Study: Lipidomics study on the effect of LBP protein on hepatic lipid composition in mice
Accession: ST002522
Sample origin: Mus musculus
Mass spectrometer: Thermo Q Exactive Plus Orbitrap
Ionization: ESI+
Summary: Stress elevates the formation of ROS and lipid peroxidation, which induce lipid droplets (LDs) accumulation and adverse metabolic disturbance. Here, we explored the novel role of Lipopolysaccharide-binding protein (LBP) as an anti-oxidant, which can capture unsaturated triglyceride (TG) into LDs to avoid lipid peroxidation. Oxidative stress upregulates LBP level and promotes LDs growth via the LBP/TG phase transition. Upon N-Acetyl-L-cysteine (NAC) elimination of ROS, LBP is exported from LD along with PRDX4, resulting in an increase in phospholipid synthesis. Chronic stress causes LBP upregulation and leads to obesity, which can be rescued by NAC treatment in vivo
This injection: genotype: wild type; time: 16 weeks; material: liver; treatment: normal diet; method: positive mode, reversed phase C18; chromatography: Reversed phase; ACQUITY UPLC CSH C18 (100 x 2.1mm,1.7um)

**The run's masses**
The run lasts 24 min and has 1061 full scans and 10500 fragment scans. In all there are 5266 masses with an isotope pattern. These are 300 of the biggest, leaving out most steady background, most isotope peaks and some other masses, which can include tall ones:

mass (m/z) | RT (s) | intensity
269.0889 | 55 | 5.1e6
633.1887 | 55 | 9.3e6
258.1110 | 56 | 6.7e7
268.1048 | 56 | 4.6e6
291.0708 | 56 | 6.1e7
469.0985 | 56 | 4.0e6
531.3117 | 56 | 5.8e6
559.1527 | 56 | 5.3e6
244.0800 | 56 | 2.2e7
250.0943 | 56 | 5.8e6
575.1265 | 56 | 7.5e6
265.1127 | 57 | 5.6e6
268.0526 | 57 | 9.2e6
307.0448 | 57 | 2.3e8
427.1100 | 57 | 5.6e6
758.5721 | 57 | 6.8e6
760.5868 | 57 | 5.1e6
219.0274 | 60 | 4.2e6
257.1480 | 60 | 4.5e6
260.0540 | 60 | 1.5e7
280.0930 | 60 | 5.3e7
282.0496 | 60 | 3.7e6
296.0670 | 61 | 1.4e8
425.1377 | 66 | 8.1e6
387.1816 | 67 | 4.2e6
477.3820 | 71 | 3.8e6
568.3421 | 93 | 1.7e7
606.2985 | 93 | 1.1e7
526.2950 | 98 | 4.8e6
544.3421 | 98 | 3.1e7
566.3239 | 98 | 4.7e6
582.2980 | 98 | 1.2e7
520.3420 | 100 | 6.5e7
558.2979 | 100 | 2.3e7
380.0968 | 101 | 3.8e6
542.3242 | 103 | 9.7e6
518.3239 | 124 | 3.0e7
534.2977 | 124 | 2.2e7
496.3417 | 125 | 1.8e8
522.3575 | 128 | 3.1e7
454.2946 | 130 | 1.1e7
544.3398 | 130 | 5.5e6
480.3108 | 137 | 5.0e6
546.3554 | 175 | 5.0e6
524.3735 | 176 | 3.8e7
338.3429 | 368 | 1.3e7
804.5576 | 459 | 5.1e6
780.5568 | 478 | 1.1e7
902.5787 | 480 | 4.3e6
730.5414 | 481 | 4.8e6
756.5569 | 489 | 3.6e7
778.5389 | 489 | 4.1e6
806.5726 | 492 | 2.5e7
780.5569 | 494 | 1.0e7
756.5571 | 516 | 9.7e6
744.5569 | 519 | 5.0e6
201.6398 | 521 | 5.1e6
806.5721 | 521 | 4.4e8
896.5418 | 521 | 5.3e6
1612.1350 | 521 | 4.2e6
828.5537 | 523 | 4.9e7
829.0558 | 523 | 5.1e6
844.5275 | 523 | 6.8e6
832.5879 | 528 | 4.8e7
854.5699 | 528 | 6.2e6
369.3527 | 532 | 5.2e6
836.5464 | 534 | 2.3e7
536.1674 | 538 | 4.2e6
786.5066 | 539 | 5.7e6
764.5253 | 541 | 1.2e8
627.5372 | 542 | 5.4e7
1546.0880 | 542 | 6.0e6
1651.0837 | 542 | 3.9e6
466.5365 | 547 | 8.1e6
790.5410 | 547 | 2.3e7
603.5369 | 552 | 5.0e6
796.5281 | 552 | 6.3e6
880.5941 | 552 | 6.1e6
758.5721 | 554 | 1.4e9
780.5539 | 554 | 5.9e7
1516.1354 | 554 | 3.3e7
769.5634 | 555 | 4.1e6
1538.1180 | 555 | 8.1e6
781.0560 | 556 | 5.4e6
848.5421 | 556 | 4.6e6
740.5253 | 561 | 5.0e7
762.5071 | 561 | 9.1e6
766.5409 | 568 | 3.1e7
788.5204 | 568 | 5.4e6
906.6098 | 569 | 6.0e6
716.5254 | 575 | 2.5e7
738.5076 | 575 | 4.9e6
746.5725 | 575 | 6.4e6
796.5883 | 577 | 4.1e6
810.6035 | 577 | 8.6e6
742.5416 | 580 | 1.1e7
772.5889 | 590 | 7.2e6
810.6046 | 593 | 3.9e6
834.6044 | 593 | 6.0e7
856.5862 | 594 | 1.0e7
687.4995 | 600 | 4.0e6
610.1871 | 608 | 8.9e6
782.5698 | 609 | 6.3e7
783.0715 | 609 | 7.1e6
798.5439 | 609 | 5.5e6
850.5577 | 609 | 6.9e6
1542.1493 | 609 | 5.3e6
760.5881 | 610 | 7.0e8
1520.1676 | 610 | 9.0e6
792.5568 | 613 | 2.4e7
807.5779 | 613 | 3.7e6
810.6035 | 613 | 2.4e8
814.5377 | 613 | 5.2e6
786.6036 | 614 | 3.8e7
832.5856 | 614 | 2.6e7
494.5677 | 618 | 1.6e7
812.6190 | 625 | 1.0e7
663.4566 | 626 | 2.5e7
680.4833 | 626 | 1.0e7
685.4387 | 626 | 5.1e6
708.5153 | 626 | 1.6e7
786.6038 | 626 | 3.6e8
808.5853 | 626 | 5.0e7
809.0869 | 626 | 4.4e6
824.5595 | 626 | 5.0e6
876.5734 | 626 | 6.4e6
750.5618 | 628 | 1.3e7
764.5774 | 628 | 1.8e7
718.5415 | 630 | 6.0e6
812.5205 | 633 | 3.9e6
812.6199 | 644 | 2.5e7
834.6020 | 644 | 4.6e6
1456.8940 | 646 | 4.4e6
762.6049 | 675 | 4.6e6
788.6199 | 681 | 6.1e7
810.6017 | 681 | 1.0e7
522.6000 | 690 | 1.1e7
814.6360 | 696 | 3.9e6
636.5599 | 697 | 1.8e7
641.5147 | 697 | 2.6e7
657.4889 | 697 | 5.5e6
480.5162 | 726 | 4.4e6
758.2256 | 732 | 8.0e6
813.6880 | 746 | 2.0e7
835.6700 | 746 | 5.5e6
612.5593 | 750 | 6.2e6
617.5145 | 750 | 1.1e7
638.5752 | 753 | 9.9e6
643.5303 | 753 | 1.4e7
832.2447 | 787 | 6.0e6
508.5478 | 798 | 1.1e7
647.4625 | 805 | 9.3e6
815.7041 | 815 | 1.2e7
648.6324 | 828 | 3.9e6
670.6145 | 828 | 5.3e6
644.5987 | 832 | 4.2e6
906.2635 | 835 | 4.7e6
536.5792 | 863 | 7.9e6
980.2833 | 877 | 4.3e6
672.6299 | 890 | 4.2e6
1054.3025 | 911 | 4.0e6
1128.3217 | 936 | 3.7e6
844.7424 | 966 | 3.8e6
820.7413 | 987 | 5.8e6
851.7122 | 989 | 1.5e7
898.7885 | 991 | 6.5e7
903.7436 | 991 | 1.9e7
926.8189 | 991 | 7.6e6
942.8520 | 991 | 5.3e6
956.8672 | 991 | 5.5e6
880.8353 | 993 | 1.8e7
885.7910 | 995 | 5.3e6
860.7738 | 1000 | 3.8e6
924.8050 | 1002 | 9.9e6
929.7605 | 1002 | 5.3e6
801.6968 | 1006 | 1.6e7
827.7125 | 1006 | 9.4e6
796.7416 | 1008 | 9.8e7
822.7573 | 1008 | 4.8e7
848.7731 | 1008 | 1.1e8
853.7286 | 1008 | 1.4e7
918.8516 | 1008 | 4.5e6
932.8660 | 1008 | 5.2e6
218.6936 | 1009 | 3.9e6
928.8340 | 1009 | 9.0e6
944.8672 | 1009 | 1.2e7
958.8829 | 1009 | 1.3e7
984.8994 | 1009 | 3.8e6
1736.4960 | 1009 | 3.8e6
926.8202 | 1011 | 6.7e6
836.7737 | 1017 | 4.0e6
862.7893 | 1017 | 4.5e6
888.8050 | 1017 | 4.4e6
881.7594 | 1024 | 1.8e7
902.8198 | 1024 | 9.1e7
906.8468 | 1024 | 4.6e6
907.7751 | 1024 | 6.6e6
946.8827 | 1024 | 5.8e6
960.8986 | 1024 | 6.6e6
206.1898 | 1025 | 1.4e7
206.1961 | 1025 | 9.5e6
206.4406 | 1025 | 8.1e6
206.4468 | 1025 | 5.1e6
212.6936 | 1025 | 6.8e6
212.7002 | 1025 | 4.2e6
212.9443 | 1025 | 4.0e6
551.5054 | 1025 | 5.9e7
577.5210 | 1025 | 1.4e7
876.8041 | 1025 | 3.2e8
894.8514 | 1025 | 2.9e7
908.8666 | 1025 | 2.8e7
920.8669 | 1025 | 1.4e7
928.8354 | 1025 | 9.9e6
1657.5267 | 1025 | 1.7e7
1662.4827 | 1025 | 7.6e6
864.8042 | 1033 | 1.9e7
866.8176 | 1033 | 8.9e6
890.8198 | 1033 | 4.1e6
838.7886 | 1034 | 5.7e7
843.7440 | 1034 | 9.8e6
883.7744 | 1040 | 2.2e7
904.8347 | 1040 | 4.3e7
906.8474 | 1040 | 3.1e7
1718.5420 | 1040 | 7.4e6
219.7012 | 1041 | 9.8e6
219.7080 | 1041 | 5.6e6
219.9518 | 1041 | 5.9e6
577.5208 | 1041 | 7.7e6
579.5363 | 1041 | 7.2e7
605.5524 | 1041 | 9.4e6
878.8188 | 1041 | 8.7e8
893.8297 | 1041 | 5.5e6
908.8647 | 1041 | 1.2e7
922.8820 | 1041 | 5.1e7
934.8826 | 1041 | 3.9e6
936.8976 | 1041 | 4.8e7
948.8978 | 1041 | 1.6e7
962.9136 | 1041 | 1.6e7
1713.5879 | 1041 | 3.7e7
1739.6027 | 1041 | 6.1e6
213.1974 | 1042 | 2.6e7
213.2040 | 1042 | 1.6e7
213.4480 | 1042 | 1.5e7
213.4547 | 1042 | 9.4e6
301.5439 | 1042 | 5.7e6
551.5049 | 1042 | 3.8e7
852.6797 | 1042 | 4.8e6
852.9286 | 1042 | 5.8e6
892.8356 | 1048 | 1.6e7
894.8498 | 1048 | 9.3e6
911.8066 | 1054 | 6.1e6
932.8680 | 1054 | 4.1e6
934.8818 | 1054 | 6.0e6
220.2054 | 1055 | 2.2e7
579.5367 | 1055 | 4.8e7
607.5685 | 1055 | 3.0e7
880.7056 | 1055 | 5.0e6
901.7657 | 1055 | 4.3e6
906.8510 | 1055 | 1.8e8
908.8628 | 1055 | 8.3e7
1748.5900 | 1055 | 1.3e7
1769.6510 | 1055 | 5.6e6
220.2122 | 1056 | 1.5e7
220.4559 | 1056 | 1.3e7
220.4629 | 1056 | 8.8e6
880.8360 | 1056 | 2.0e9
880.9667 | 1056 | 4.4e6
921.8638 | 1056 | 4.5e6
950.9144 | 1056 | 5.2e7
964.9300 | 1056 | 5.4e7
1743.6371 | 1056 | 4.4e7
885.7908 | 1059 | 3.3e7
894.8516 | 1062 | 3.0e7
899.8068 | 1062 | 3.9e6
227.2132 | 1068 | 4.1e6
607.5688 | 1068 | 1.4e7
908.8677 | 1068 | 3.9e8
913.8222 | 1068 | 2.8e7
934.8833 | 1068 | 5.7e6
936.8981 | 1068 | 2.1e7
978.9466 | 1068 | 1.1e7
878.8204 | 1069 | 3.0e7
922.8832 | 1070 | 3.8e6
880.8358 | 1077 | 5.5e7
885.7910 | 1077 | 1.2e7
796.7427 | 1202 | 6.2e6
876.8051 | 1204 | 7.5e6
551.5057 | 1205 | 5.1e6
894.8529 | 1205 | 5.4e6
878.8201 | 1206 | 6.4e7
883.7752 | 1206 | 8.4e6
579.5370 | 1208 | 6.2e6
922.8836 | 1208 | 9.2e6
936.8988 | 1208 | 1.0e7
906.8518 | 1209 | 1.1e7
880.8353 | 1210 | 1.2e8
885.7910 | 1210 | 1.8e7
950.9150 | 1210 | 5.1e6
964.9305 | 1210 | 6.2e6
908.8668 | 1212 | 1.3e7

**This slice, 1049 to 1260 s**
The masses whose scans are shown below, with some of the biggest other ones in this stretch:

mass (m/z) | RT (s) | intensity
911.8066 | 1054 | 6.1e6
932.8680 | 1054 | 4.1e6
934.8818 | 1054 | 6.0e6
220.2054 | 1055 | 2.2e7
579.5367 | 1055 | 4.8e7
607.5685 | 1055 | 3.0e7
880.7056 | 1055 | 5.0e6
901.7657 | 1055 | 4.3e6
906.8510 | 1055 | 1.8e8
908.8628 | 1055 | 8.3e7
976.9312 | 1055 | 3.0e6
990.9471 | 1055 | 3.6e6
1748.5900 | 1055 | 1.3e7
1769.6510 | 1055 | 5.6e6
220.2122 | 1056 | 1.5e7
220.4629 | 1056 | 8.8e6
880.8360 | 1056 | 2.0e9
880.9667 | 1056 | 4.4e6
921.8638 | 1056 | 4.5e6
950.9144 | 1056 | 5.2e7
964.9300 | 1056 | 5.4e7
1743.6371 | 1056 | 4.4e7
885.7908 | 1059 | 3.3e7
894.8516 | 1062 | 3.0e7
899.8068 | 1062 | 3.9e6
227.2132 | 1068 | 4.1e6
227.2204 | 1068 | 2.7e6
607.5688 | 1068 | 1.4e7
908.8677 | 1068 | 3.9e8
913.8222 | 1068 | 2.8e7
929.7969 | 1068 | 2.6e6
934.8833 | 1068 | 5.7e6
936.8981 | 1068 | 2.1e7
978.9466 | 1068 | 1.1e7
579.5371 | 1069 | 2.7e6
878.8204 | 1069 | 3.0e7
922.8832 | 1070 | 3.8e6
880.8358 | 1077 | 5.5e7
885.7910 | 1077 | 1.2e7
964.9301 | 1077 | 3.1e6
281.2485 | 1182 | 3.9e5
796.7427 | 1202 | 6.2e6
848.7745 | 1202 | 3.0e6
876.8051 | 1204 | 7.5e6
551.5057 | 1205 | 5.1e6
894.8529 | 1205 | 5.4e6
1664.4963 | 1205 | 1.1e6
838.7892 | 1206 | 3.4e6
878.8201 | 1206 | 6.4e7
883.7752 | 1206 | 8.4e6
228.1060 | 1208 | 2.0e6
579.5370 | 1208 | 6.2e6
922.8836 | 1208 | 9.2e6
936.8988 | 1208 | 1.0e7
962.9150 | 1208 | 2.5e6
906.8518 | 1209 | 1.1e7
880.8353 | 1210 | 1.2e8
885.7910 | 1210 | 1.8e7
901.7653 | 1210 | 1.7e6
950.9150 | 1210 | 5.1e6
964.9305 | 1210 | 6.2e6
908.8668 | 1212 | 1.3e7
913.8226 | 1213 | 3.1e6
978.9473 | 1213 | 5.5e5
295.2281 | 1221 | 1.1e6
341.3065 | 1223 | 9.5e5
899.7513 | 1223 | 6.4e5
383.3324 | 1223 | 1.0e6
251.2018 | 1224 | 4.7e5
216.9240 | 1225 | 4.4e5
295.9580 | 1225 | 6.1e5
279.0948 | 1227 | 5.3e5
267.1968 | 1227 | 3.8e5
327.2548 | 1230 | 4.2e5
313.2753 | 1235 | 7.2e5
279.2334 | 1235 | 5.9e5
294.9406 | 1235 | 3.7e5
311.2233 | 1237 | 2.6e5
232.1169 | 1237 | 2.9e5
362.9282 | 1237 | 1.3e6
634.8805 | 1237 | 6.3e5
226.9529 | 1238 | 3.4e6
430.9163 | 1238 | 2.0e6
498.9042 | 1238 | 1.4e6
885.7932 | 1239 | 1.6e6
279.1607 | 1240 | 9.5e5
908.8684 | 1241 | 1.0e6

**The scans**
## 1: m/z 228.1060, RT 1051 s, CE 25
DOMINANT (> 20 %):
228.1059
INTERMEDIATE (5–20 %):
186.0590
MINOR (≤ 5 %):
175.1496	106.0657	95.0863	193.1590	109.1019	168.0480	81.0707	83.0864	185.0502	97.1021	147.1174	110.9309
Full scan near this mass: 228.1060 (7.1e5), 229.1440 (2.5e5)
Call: Neutral losses: C3H6 to 186.0590. Low-mass fragments fit 109.1019 C8H13+, 106.0657 C7H8N+, 97.1021 C7H13+, 95.0863 C7H11+, 83.0864 C6H11+, 81.0707 C6H9+.

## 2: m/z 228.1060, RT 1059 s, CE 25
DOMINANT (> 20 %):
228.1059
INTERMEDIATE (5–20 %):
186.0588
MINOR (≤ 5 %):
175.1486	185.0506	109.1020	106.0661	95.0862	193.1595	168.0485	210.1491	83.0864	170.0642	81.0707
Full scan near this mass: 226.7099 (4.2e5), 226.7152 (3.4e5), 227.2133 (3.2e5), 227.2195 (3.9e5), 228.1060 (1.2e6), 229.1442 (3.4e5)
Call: Neutral losses: C3H6 to 186.0588. Low-mass fragments fit 109.1020 C8H13+, 106.0661 C7H8N+, 95.0862 C7H11+, 83.0864 C6H11+, 81.0707 C6H9+.

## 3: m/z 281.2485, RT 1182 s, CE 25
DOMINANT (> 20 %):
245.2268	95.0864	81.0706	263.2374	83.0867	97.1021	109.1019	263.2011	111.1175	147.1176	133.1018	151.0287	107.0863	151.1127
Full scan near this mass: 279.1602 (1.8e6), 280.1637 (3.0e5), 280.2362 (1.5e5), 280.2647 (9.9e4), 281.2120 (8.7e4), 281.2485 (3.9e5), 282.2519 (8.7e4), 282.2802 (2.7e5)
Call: Ion formula C18H33O2+; adduct and structure open. Likely class: Fatty Acyls.
Peaks: 151.1127 C10H15O+ (C8H18O lost); 147.1176 C11H15+; 133.1018 C10H13+; 111.1175 C8H15+ (C10H18O2 lost); 109.1019 C8H13+ (C10H20O2 lost); 107.0863 C8H11+ (C10H22O2 lost); 97.1021 C7H13+ (C11H20O2 lost); 95.0864 C7H11+ (C11H22O2 lost); 83.0867 C6H11+ (C12H22O2 lost); 81.0706 C6H9+

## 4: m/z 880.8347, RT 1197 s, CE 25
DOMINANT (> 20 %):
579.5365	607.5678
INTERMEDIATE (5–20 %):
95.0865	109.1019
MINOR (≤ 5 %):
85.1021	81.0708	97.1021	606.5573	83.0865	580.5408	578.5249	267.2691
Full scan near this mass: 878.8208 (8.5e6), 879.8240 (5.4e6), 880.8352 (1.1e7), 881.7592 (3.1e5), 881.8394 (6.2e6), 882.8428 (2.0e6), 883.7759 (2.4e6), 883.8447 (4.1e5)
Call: [M+NH4]+ of TG 52:0, C55H106O6 (rule-based lipid annotation).
Peaks: 109.1019 C8H13+; 97.1021 C7H13+; 95.0865 C7H11+; 85.1021 C6H13+; 83.0865 C6H11+; 81.0708 C6H9+

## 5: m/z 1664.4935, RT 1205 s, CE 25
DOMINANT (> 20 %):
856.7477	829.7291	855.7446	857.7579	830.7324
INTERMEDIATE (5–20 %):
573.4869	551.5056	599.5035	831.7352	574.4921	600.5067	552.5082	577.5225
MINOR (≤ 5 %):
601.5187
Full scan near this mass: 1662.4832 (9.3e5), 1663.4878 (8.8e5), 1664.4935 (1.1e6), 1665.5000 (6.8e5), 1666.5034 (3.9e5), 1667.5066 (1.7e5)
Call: Ion formula probably C104H200NaO12+. This ion alone may not settle the call. Some main peaks are unassigned, so the spectrum may be mixed.

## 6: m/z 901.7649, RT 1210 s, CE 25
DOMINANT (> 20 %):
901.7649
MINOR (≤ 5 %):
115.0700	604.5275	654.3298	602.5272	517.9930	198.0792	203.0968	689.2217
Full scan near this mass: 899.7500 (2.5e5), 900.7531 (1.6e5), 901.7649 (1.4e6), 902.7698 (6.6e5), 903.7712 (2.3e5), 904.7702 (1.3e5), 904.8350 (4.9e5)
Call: This mass peaks at the same time as that of scan 4, and together they fit one molecule, C55H106O6, as [M+NH4]+ there and [M+K]+ here. The ion is then C55H106KO6+.

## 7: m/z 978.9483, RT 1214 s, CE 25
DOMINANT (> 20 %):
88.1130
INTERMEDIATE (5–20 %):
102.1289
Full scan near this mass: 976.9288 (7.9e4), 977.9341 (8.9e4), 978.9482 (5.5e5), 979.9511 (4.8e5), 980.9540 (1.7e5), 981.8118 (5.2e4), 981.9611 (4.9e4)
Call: Low-mass fragments fit 102.1289 C6H16N+, 88.1130 C5H14N+.

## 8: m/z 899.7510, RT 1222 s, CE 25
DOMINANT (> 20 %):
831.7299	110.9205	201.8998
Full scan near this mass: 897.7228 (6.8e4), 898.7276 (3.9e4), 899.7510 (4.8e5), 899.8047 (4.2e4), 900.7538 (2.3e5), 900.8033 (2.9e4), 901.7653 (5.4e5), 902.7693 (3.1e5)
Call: Ion formula probably C55H104KO6+.
Peaks: 831.7299 C51H100KO5+ (C4H4O lost)

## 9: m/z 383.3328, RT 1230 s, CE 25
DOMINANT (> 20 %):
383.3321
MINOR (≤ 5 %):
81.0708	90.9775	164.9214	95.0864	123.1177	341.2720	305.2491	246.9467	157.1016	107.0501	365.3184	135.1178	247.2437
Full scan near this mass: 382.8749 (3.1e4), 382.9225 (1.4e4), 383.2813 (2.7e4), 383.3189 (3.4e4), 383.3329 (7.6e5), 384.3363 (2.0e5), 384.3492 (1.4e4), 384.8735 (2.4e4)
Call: Likely formula C27H42O ([M+H]+, ion C27H43O+). Likely class: Steroids and steroid derivatives.
Peaks: 383.3321 C27H43O+ (precursor); 247.2437 C18H31+ (C9H12O lost); 157.1016 C12H13+; 135.1178 C10H15+; 123.1177 C9H15+; 107.0501 C7H7O+; 95.0864 C7H11+; 81.0708 C6H9+
Ranked candidates: 3,5-cholestadien-7-one, CC(C)CCCC(C)C1CCC2C3C(=O)C=C4C=CCCC4(C)C3CCC12C as [M+H]+ 51%; CC(C)CCCC(C)C1CCC2C3=CC=C4CC(=O)CCC4(C)C3CCC21C as [M+H]+ 13%; 7-Oxocholesterol, CC(C)CCCC(C)C1CCC2C3C(=O)C=C4CC(O)CCC4(C)C3CCC12C as [M+H-H2O]+ 4%; CC(C)CCCC(C)C1CCC2C3C(C=O)=C4C=CCCC4(C)C3CCC12C as [M+H]+ 4%; none of these 28%

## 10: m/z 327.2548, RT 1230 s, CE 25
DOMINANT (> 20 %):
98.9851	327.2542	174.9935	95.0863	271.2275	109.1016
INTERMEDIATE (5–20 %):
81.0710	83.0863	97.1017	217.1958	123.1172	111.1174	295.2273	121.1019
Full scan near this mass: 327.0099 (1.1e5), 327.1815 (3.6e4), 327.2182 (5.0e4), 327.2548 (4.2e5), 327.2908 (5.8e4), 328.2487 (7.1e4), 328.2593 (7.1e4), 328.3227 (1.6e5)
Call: Ion formula C19H35O4+; adduct and structure open. This scan alone may not settle the call.

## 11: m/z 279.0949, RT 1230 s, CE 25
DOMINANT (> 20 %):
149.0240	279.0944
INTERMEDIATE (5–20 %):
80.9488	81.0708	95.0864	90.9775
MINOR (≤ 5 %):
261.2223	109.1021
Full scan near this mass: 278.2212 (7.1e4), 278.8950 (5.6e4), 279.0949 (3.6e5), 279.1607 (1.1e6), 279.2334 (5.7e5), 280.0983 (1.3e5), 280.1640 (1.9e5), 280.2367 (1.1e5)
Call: Ion formula probably C18H16OP+. This scan alone may not settle the call. Some main peaks are unassigned, so the spectrum may be mixed. The spectrum may be mixed.

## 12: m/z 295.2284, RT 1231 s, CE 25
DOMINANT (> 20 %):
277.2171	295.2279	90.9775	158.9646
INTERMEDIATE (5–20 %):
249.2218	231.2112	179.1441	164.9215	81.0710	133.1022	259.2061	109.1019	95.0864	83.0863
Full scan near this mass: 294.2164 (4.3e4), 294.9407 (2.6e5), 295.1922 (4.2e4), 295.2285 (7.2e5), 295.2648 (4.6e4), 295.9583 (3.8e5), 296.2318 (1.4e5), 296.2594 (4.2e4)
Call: Likely formula C18H30O3 ([M+H]+, ion C18H31O3+).

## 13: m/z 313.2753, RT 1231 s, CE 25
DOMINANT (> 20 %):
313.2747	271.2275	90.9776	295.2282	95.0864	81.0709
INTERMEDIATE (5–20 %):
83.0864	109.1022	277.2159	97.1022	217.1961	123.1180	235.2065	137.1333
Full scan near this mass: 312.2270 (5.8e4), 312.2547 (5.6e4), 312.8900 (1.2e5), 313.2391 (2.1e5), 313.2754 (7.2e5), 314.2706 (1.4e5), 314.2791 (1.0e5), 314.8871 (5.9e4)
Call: Ion formula C19H37O3+; adduct and structure open.
Peaks: 313.2747 C19H37O3+ (precursor); 217.1961 C16H25+; 137.1333 C10H17+ (C9H20O3 lost); 123.1180 C9H15+ (C10H22O3 lost); 109.1022 C8H13+; 97.1022 C7H13+; 95.0864 C7H11+; 83.0864 C6H11+; 81.0709 C6H9+

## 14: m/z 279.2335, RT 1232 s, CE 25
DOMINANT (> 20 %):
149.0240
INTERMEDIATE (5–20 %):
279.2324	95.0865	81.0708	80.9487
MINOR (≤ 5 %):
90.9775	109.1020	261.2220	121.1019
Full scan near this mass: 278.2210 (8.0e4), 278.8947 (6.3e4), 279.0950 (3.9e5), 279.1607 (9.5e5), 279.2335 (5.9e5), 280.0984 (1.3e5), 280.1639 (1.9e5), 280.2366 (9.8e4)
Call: Ion formula C18H31O2+; adduct and structure open. This scan alone may not settle the call. Some main peaks are unassigned, so the spectrum may be mixed. The spectrum may be mixed.

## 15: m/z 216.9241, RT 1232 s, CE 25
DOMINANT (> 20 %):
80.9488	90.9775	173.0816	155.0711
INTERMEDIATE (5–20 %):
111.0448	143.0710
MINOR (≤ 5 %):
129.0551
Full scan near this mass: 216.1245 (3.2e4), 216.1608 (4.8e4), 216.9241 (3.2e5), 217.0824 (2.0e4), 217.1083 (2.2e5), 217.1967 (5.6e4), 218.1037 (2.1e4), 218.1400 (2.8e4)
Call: Likely salt cluster ion: C2H2O4ClNa4+. The spectrum may be mixed.

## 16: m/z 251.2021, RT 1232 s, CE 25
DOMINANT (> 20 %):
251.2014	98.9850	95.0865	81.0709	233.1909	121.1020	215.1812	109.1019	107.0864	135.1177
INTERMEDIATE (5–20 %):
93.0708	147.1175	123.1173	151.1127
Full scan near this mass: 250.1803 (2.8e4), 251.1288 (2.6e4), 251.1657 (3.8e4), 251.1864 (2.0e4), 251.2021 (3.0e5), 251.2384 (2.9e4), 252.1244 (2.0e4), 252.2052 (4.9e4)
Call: Ion formula C16H27O2+; adduct and structure open.
Peaks: 251.2014 C16H27O2+ (precursor); 215.1812 C16H23+ (2 H2O lost); 151.1127 C10H15O+ (C6H12O lost); 147.1175 C11H15+ (C5H12O2 lost); 135.1177 C10H15+ (C6H12O2 lost); 123.1173 C9H15+ (C7H12O2 lost); 121.1020 C9H13+ (C7H14O2 lost); 109.1019 C8H13+ (C8H14O2 lost); 107.0864 C8H11+ (C8H16O2 lost); 95.0865 C7H11+ (C9H16O2 lost); 93.0708 C7H9+ (C9H18O2 lost); 81.0709 C6H9+ (C10H18O2 lost)

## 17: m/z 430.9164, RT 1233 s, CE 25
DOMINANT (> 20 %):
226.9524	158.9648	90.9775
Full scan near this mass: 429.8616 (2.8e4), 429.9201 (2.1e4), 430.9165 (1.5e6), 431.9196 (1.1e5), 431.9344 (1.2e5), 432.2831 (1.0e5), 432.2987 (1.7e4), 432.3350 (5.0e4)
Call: Likely salt cluster ion.

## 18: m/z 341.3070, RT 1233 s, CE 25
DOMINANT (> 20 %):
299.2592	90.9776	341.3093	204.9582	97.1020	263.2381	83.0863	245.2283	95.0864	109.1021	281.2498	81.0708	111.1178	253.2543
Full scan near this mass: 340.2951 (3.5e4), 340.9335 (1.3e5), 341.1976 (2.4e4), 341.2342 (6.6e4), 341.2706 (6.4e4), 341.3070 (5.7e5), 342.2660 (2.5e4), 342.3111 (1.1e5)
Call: Ion formula probably C21H41O3+.
Peaks: 341.3093 C21H41O3+ (precursor); 281.2498 C18H33O2+ (C3H8O lost); 263.2381 C18H31O+; 253.2543 C17H33O+ (C4H8O2 lost); 245.2283 C18H29+; 111.1178 C8H15+; 109.1021 C8H13+; 97.1020 C7H13+; 95.0864 C7H11+; 83.0863 C6H11+; 81.0708 C6H9+
Ranked candidates for C21H40O3 [M+H]+: propyl 8-(3-octyloxiran-2-yl)octanoate, CCCCCCCCC1OC1CCCCCCCC(=O)OCCC 9%; propan-2-yl 8-(3-octyloxiran-2-yl)octanoate, CCCCCCCCC1OC1CCCCCCCC(=O)OC(C)C 5%; none of these 86%

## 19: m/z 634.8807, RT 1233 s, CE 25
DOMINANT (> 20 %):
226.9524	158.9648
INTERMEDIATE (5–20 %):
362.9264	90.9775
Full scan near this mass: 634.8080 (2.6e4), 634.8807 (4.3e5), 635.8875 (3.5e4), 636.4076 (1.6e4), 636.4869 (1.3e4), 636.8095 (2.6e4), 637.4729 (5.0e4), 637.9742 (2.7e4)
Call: Likely salt cluster ion.

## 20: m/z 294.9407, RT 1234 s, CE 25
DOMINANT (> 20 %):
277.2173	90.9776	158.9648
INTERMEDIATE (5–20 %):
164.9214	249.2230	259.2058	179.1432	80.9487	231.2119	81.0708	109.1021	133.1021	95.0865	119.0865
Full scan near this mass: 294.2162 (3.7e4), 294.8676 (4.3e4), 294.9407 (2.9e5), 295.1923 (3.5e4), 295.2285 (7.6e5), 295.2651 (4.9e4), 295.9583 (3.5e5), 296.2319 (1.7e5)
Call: Low-mass fragments fit 81.0708 C6H9+. The spectrum may be mixed.

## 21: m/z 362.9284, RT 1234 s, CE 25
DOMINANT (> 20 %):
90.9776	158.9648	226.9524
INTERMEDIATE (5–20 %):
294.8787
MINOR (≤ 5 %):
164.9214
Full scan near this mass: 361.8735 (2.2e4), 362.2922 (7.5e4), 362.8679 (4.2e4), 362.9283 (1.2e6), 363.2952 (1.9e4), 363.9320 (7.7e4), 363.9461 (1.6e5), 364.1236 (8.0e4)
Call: Likely salt cluster ion.

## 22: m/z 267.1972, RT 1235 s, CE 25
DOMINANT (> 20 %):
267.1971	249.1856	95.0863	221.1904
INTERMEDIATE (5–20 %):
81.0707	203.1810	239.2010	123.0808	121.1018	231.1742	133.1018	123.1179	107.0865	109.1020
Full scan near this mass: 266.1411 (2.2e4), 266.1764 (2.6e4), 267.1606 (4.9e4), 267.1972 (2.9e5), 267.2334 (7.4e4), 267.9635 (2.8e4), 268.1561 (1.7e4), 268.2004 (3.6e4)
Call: Ion formula C16H27O3+; adduct and structure open.

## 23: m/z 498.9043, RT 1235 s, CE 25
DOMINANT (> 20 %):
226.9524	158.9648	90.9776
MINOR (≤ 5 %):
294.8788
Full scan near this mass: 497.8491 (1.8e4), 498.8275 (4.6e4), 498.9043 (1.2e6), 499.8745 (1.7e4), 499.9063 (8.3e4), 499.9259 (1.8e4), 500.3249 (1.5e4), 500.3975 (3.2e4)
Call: Likely salt cluster ion.

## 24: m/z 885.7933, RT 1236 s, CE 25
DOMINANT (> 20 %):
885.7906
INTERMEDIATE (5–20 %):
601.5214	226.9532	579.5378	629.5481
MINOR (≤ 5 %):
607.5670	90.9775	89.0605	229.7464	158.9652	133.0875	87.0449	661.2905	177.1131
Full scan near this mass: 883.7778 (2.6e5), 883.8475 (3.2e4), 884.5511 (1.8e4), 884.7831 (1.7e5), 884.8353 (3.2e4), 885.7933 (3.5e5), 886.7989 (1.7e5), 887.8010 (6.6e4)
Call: Likely formula C55H106O6 ([M+Na]+, ion C55H106NaO6+).
Peaks: 885.7906 C55H106NaO6+ (precursor); 607.5670 C37H76NaO4+; 601.5214 C37H70NaO4+; 87.0449 C4H7O2+

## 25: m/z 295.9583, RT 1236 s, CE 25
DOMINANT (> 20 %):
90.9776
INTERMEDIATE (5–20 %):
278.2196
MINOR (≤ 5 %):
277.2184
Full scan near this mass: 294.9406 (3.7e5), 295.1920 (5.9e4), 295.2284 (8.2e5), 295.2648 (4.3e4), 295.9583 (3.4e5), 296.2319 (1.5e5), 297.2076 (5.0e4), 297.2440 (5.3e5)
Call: Likely inorganic or metal-containing ion.

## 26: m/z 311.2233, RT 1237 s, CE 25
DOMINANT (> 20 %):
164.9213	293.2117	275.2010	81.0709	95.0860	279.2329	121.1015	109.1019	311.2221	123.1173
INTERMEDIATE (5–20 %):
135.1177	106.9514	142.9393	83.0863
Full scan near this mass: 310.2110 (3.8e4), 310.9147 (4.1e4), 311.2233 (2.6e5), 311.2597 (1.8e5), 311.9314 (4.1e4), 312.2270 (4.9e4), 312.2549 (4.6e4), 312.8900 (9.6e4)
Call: Ion formula C18H31O4+; adduct and structure open. The spectrum may be mixed.

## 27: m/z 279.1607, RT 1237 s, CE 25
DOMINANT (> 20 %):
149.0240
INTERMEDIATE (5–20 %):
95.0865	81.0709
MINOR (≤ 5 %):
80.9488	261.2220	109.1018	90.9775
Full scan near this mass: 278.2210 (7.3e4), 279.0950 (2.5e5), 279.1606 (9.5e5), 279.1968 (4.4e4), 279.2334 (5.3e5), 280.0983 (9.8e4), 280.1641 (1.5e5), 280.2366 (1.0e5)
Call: Likely formula C16H22O4 ([M+H]+, ion C16H23O4+). Likely class: Benzene and substituted derivatives. The spectrum may be mixed.
Peaks: 149.0240 C8H5O3+ (C8H18O lost); 109.1018 C8H13+ (C8H10O4 lost); 95.0865 C7H11+ (C9H12O4 lost); 81.0709 C6H9+ (C10H14O4 lost)

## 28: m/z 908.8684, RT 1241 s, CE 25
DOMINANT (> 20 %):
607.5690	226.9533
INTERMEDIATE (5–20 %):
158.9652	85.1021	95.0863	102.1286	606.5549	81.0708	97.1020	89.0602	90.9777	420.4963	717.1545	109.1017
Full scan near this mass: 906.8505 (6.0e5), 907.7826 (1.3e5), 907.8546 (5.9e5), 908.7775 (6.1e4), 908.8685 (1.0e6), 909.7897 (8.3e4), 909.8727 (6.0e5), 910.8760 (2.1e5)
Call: Ion formula C57H114NO6+; adduct and structure open. Likely class: Glycerolipids.
Peaks: 607.5690 C39H75O4+; 109.1017 C8H13+; 97.1020 C7H13+; 95.0863 C7H11+; 85.1021 C6H13+; 81.0708 C6H9+

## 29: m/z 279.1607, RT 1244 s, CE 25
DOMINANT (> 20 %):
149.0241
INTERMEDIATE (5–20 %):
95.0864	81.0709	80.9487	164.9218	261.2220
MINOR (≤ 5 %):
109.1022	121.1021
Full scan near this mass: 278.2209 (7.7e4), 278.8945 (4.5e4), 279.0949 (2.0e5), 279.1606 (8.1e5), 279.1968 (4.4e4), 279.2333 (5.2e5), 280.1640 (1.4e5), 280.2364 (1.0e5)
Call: Likely formula C16H22O4 ([M+H]+, ion C16H23O4+). Likely class: Benzene and substituted derivatives.
Peaks: 149.0241 C8H5O3+ (C8H18O lost); 121.1021 C9H13+ (C7H10O4 lost); 109.1022 C8H13+ (C8H10O4 lost); 95.0864 C7H11+ (C9H12O4 lost); 81.0709 C6H9+ (C10H14O4 lost)
Ranked candidates for C16H22O4 [M+H]+: Dibutyl phthalate, CCCCOC(=O)c1ccccc1C(=O)OCCCC 16%; Diisobutyl phthalate, CC(C)COC(=O)c1ccccc1C(=O)OCC(C)C 5%; Octyl hydrogen phthalate, CCCCCCCCOC(=O)c1ccccc1C(=O)O 5%; 2-O-butan-2-yl 1-O-butyl benzene-1,2-dicarboxylate, CCCCOC(=O)c1ccccc1C(=O)OC(C)CC 4%; none of these 70%

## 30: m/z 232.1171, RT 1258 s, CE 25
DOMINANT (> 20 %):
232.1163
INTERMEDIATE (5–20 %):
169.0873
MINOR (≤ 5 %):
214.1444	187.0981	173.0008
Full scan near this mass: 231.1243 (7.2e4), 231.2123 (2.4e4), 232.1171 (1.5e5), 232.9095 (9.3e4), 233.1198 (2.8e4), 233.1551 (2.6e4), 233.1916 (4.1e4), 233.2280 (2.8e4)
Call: Ion formula probably C8H19NNaO5+. This ion alone may not settle the call.

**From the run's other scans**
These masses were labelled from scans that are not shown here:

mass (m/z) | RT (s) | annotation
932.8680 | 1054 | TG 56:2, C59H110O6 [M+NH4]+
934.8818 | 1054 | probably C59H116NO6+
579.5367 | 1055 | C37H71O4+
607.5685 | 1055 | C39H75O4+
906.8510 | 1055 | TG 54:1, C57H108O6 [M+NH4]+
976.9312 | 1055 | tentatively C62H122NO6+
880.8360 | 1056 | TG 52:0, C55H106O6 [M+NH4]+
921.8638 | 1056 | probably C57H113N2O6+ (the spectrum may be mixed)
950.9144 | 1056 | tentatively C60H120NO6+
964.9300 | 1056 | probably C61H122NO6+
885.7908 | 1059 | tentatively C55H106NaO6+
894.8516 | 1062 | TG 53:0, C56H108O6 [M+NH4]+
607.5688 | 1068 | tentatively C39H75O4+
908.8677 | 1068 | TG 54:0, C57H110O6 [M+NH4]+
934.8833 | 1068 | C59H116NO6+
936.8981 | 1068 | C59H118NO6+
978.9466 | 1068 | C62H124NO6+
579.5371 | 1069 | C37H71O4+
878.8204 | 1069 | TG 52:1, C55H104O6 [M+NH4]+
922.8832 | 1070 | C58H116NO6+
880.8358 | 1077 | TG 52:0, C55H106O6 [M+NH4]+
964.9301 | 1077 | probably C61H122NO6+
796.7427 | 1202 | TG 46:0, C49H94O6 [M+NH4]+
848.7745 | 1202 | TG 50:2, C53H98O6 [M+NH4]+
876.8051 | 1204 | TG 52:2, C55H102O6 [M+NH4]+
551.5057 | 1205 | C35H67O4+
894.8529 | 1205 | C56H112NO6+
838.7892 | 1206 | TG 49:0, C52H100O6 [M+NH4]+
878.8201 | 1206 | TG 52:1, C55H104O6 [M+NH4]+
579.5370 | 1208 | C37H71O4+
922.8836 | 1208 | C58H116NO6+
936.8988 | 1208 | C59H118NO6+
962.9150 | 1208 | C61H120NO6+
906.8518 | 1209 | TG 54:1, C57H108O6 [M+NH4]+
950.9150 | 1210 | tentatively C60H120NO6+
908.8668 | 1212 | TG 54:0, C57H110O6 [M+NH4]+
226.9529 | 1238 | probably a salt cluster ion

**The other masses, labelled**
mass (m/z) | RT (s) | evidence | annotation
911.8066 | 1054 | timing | probably [M+Na]+ of the molecule that gives 906.8510 (TG 54:1)
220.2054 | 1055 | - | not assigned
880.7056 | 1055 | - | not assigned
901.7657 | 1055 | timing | probably [M+K]+ of the molecule that gives 880.8360 (TG 52:0)
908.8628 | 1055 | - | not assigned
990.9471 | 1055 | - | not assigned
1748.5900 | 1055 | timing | probably [2M+Na]+ of the molecule that gives 880.8360 (TG 52:0)
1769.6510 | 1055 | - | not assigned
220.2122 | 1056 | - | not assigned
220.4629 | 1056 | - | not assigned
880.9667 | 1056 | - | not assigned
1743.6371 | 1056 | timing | probably [2M+NH4]+ of the molecule that gives 880.8360 (TG 52:0)
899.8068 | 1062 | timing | probably [M+Na]+ of the molecule that gives 894.8516 (TG 53:0)
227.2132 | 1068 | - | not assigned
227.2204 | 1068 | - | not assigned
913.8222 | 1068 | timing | probably [M+Na]+ of the molecule that gives 908.8677 (TG 54:0)
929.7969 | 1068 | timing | probably [M+K]+ of the molecule that gives 908.8677 (TG 54:0)
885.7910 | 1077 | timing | probably [M+Na]+ of the molecule that gives 880.8358 (TG 52:0)
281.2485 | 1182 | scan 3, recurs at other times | C18H33O2+ (perhaps background, or a peak's tail)
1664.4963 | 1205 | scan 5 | tentatively C104H200NaO12+ (the spectrum may be mixed)
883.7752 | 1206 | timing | probably [M+Na]+ of the molecule that gives 878.8201 (TG 52:1)
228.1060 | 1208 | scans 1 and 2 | not assigned
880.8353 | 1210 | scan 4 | TG 52:0, C55H106O6 [M+NH4]+
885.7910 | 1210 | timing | probably [M+Na]+ of the molecule that gives 880.8353 (TG 52:0)
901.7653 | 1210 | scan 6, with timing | probably [M+K]+ of the molecule that gives 880.8353 (TG 52:0)
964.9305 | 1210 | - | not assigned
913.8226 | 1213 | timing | probably [M+Na]+ of the molecule that gives 908.8668 (TG 54:0)
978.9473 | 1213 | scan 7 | not assigned
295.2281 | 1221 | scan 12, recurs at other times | probably C18H30O3 [M+H]+ (perhaps background, or a peak's tail)
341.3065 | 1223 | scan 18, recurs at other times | tentatively C21H41O3+ (perhaps background, or a peak's tail)
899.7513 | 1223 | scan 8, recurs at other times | tentatively C55H104KO6+ (perhaps background, or a peak's tail)
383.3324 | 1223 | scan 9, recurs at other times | probably C27H42O [M+H]+ (perhaps background, or a peak's tail)
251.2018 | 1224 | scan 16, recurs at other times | C16H27O2+ (perhaps background, or a peak's tail)
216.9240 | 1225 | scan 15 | probably a salt cluster ion
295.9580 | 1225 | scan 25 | probably an inorganic or metal-containing ion
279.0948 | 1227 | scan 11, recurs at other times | tentatively C18H16OP+ (the spectrum may be mixed) (perhaps background, or a peak's tail)
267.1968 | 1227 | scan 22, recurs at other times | probably C16H27O3+ (perhaps background, or a peak's tail)
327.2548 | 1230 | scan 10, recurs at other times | probably C19H35O4+ (perhaps background, or a peak's tail)
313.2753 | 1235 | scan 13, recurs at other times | C19H37O3+ (perhaps background, or a peak's tail)
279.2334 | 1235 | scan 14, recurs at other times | probably C18H31O2+ (the spectrum may be mixed) (perhaps background, or a peak's tail)
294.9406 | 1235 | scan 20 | not assigned
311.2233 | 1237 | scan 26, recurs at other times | probably C18H31O4+ (the spectrum may be mixed) (perhaps background, or a peak's tail)
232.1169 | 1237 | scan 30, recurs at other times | tentatively C8H19NNaO5+ (perhaps background, or a peak's tail)
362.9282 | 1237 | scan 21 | probably a salt cluster ion
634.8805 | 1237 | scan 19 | probably a salt cluster ion
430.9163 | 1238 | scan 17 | probably a salt cluster ion
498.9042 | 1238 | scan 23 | probably a salt cluster ion
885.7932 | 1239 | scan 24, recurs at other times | probably C55H106O6 [M+Na]+ (perhaps background, or a peak's tail)
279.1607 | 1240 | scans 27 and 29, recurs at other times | probably C16H22O4 [M+H]+ (the spectrum may be mixed) (perhaps background, or a peak's tail)
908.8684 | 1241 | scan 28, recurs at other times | C57H114NO6+ (perhaps background, or a peak's tail)

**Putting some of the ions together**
- At 1055 s, 2 masses probably come from one molecule, TG 54:1 (C57H108O6): 906.8510 [M+NH4]+ and 911.8066 [M+Na]+.
- At 1056 s, 4 masses probably come from one molecule, TG 52:0 (C55H106O6): 880.8360 [M+NH4]+, 901.7657 [M+K]+, 1748.5900 [2M+Na]+ and 1743.6371 [2M+NH4]+.
- At 1062 s, 2 masses probably come from one molecule, TG 53:0 (C56H108O6): 894.8516 [M+NH4]+ and 899.8068 [M+Na]+.
- At 1068 s, 3 masses probably come from one molecule, TG 54:0 (C57H110O6): 908.8677 [M+NH4]+, 913.8222 [M+Na]+ and 929.7969 [M+K]+.
- At 1077 s, 2 masses probably come from one molecule, TG 52:0 (C55H106O6): 880.8358 [M+NH4]+ and 885.7910 [M+Na]+.
- At 1206 s, 2 masses probably come from one molecule, TG 52:1 (C55H104O6): 878.8201 [M+NH4]+ and 883.7752 [M+Na]+.
- At 1210 s, 3 masses probably come from one molecule, TG 52:0 (C55H106O6): 880.8353 [M+NH4]+, 885.7910 [M+Na]+ and 901.7653 [M+K]+.
- At 1212 s, 2 masses probably come from one molecule, TG 54:0 (C57H110O6): 908.8668 [M+NH4]+ and 913.8226 [M+Na]+.